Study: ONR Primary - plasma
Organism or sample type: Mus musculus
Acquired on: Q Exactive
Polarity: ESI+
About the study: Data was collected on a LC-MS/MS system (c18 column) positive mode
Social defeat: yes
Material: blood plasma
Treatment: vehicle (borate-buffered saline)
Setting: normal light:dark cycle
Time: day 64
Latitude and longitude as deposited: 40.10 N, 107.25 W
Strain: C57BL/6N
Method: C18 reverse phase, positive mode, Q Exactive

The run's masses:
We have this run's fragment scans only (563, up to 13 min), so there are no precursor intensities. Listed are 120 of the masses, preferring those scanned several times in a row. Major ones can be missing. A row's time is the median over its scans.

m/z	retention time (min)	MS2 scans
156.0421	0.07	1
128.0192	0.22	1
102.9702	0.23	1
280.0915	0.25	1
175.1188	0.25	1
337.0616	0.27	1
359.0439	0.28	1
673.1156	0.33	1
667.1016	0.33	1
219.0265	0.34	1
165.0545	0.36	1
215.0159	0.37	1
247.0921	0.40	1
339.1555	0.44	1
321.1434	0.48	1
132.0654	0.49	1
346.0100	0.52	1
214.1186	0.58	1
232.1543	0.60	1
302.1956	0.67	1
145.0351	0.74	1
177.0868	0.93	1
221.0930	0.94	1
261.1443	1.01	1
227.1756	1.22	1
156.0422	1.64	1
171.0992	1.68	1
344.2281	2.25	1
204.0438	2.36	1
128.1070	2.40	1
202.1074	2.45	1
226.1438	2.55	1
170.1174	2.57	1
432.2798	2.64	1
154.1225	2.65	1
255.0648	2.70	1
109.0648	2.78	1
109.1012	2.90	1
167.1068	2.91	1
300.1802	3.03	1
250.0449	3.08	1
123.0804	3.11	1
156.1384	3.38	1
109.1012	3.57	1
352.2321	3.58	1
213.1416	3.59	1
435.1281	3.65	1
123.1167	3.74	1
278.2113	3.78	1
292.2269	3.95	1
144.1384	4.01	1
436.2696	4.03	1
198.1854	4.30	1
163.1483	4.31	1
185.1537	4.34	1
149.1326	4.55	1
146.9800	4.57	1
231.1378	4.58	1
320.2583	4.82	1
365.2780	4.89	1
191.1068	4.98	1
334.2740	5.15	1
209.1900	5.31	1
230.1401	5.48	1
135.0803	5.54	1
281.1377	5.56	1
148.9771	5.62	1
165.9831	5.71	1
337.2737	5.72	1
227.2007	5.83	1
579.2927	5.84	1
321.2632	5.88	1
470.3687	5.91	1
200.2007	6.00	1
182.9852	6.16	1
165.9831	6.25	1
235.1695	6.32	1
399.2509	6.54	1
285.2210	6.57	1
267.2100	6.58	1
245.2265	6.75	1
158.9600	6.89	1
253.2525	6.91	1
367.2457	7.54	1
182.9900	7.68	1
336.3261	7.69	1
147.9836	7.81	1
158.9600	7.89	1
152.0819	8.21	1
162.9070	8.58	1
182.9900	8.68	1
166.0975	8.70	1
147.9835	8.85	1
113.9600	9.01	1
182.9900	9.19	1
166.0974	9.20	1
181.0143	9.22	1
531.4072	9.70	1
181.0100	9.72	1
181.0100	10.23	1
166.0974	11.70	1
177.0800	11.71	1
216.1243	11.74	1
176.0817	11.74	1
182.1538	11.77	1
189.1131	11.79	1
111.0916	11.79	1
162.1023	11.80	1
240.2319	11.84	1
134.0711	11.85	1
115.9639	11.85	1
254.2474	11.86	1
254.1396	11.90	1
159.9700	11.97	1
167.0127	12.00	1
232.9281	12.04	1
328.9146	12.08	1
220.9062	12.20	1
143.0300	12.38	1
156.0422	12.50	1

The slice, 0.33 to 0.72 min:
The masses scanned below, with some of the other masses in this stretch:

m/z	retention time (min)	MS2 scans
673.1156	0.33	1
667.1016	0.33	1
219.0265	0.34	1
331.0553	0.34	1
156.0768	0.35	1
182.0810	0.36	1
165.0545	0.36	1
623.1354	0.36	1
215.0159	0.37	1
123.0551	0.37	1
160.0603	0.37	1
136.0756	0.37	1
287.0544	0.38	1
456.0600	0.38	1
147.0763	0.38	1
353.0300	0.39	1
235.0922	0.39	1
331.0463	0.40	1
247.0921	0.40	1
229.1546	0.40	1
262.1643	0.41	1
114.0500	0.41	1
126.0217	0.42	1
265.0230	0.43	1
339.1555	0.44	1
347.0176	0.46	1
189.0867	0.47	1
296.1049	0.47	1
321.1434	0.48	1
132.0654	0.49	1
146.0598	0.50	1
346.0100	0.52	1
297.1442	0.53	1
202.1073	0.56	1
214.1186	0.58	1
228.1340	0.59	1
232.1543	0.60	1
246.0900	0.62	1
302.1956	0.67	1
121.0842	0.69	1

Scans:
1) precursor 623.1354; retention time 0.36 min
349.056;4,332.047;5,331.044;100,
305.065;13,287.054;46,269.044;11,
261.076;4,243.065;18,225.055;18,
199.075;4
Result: Tentative formulas, best first: C26H27N2O16+, score 0.32; C29H28NaO14+, score 0.19.

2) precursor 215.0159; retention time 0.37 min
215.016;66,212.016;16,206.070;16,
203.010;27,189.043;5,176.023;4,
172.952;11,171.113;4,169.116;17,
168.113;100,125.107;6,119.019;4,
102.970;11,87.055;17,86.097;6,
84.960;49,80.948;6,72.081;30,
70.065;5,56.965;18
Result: Best ion formula, uncertain: C6H8NaO7+. This spectrum alone may not be enough to confirm it. Some main peaks are unassigned, so the spectrum may be mixed.

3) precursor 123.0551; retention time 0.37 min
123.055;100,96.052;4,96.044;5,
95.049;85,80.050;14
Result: The ion is C6H7N2O+.

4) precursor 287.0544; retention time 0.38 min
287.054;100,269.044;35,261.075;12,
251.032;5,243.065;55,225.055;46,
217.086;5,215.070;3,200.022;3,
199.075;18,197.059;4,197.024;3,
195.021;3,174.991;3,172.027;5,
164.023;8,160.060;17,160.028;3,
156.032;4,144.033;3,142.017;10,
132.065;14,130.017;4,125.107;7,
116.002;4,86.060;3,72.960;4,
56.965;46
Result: Losses from the precursor: H2O to 269.044, CO2 to 243.065. By mass alone: 160.060 C6H10NO4+, 132.065 C5H10NO3+, 86.060 C4H8NO+.

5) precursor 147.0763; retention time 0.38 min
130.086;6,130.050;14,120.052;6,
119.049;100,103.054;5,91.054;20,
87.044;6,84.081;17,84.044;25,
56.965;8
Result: The ion is C5H11N2O3+. Some main peaks are unassigned, so the spectrum may be mixed.

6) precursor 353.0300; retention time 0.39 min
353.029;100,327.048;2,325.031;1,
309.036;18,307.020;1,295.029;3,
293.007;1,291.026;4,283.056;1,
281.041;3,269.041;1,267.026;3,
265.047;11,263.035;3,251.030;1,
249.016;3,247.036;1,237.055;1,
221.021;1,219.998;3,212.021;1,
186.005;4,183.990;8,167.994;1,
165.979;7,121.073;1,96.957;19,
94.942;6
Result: Likely calcium adduct ion: CaC13H12N3O5Na+.

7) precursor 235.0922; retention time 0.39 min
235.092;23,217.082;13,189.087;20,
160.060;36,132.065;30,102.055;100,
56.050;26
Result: [M+H]+ of C8H14N2O6, probably Ethylenediaminetriacetic acid, O=C(O)CNCCN(CC(=O)O)CC(=O)O. Class: Carboxylic acids and derivatives.
Possible structures for C8H14N2O6 [M+H]+ (probability): Ethylenediaminetriacetic acid, O=C(O)CNCCN(CC(=O)O)CC(=O)O 71%; not listed 29%
Fragment ions: 235.092 C8H15N2O6+ (precursor); 217.082 C8H13N2O5+; 189.087 C7H13N2O4+; 160.060 C6H10NO4+; 132.065 C5H10NO3+; 102.055 C4H8NO2+; 56.050 C3H6N+

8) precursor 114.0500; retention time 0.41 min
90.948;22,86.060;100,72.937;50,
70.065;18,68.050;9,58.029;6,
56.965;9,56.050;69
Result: Unknown.

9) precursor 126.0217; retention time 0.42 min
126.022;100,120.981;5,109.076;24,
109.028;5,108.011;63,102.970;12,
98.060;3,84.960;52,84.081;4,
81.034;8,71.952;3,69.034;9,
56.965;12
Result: Taurine, NCCS(=O)(=O)O; C2H7NO3S, [M+H]+. No standard was run.

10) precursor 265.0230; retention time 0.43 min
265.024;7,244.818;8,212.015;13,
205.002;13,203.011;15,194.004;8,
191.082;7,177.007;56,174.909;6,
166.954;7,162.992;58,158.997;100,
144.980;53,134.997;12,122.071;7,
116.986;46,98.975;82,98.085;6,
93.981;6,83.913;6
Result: Likely calcium adduct ion: CaC7H13O8+.

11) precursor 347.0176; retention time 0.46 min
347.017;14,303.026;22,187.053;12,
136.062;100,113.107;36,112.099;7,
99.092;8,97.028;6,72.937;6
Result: Likely iron adduct ion: FeC10H15N2O8+. A better scan would help confirm this.

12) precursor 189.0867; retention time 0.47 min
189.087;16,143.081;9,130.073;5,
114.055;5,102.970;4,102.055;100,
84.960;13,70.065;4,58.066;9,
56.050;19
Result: [M+H]+ of C7H12N2O4; best candidate, uncertain: 2-[3-(carboxymethyl)imidazolidin-1-yl]acetic acid, O=C(O)CN1CCN(CC(=O)O)C1. Class: Carboxylic acids and derivatives.
Possible structures for C7H12N2O4 [M+H]+ (probability): 2-[3-(carboxymethyl)imidazolidin-1-yl]acetic acid, O=C(O)CN1CCN(CC(=O)O)C1 62%; not listed 38%
Fragment ions: 189.087 C7H13N2O4+ (precursor); 143.081 C6H11N2O2+; 114.055 C5H8NO2+; 102.055 C4H8NO2+; 70.065 C4H8N+; 58.066 C3H8N+; 56.050 C3H6N+

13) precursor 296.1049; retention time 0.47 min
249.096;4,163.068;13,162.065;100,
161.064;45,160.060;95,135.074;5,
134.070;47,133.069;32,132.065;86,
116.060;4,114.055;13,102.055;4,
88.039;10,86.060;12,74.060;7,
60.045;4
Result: By mass alone: 132.065 C5H10NO3+, 114.055 C5H8NO2+, 88.039 C3H6NO2+, 86.060 C4H8NO+, 74.060 C3H8NO+.

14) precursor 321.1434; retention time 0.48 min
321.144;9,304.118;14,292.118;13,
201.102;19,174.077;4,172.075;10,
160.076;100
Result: Losses from the precursor: NH3 to 304.118. Tentative formulas, best first: C16H21N2O5+, score 0.82. If right, neutral C16H20N2O5, [M+H]+. Assuming C16H21N2O5+: assigned ions: 304.118 C16H18NO5+, 292.118 C15H18NO5+, 201.102 C12H13N2O+, 174.077 C7H12NO4+, 172.075 C11H10NO+, 160.076 C10H10NO+.

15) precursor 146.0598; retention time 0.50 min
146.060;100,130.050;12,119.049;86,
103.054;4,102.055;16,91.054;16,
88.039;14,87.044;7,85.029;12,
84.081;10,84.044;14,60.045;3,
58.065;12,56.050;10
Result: Best ion formula, uncertain: C9H8NO+.
Fragment ions: 146.060 C9H8NO+ (precursor); 119.049 C8H7O+; 103.054 C8H7+; 91.054 C7H7+

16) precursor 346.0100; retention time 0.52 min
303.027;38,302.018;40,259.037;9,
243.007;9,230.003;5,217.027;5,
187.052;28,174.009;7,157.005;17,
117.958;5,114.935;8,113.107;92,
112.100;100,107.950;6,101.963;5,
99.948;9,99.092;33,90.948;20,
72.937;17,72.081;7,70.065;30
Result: Likely iron adduct ion: FeC10H14N2O8+.

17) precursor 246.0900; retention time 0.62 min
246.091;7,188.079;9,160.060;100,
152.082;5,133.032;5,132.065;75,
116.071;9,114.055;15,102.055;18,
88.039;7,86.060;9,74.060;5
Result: By mass alone: 152.082 C7H10N3O+, 132.065 C5H10NO3+, 116.071 C5H10NO2+, 114.055 C5H8NO2+, 102.055 C4H8NO2+, 88.039 C3H6NO2+, 86.060 C4H8NO+, 74.060 C3H8NO+.

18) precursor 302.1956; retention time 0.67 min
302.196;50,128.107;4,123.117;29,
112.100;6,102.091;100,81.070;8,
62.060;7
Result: [M+H]+ of C15H27NO5; best candidate, uncertain: CC1(C)CC(OC(=O)CCC(=O)O)CC(C)(C)N1CCO.
Possible structures for C15H27NO5 [M+H]+ (probability): CC1(C)CC(OC(=O)CCC(=O)O)CC(C)(C)N1CCO 65%; CC1(C)CC(O)CC(C)(C)N1CCOC(=O)CCC(=O)O 5%; CCON1C(C)(C)CC(OC(=O)CCC(=O)O)CC1(C)C 4%; CC(O)N1C(C)(C)CC(OC(=O)CCC(=O)O)CC1(C)C 3%; not listed 23%
Fragment ions: 302.196 C15H28NO5+ (precursor); 128.107 C7H14NO+; 123.117 C9H15+; 102.091 C5H12NO+; 81.070 C6H9+; 62.060 C2H8NO+

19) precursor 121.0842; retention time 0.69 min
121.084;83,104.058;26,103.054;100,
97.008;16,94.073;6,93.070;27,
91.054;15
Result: Not annotated.

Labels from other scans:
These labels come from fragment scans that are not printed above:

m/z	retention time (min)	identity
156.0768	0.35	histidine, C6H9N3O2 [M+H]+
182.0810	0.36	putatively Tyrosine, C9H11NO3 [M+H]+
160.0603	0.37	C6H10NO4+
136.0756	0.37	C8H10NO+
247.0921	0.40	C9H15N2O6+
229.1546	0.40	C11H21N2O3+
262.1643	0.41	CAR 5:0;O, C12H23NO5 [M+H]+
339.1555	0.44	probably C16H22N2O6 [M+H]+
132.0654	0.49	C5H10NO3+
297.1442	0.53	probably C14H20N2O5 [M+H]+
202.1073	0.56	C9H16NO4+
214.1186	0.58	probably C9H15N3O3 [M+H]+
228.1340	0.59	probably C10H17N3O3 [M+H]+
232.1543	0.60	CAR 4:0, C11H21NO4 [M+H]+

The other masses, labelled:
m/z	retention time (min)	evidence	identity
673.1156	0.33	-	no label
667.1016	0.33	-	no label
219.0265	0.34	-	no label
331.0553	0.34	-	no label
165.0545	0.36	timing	probably [M+H-NH3]+ of the molecule that gives 182.0810 (putatively Tyrosine)
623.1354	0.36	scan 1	no label
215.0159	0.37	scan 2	tentatively C6H8NaO7+ (the spectrum may be mixed)
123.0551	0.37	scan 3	probably C6H7N2O+
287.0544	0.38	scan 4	no label
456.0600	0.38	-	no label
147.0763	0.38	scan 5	probably C5H11N2O3+ (the spectrum may be mixed)
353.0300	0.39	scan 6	probably a calcium adduct ion
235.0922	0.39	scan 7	likely Ethylenediaminetriacetic acid, C8H14N2O6 [M+H]+
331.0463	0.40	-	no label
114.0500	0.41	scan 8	no label
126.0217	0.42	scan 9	likely Taurine, C2H7NO3S [M+H]+
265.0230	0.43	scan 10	probably a calcium adduct ion
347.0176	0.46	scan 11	probably an iron adduct ion
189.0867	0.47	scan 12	tentatively 2-[3-(carboxymethyl)imidazolidin-1-yl]acetic acid, C7H12N2O4 [M+H]+
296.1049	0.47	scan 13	no label
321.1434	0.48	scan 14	no label
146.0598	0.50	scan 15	tentatively C9H8NO+
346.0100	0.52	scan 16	probably an iron adduct ion
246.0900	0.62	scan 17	no label
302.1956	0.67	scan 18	tentatively CC1(C)CC(OC(=O)CCC(=O)O)CC(C)(C)N1CCO, C15H27NO5 [M+H]+, usually a lab contaminant
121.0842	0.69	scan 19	no label

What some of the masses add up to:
- At 0.36 min, 2 masses probably come from one molecule, putatively Tyrosine (C9H11NO3): 182.0810 [M+H]+ and 165.0545 [M+H-NH3]+.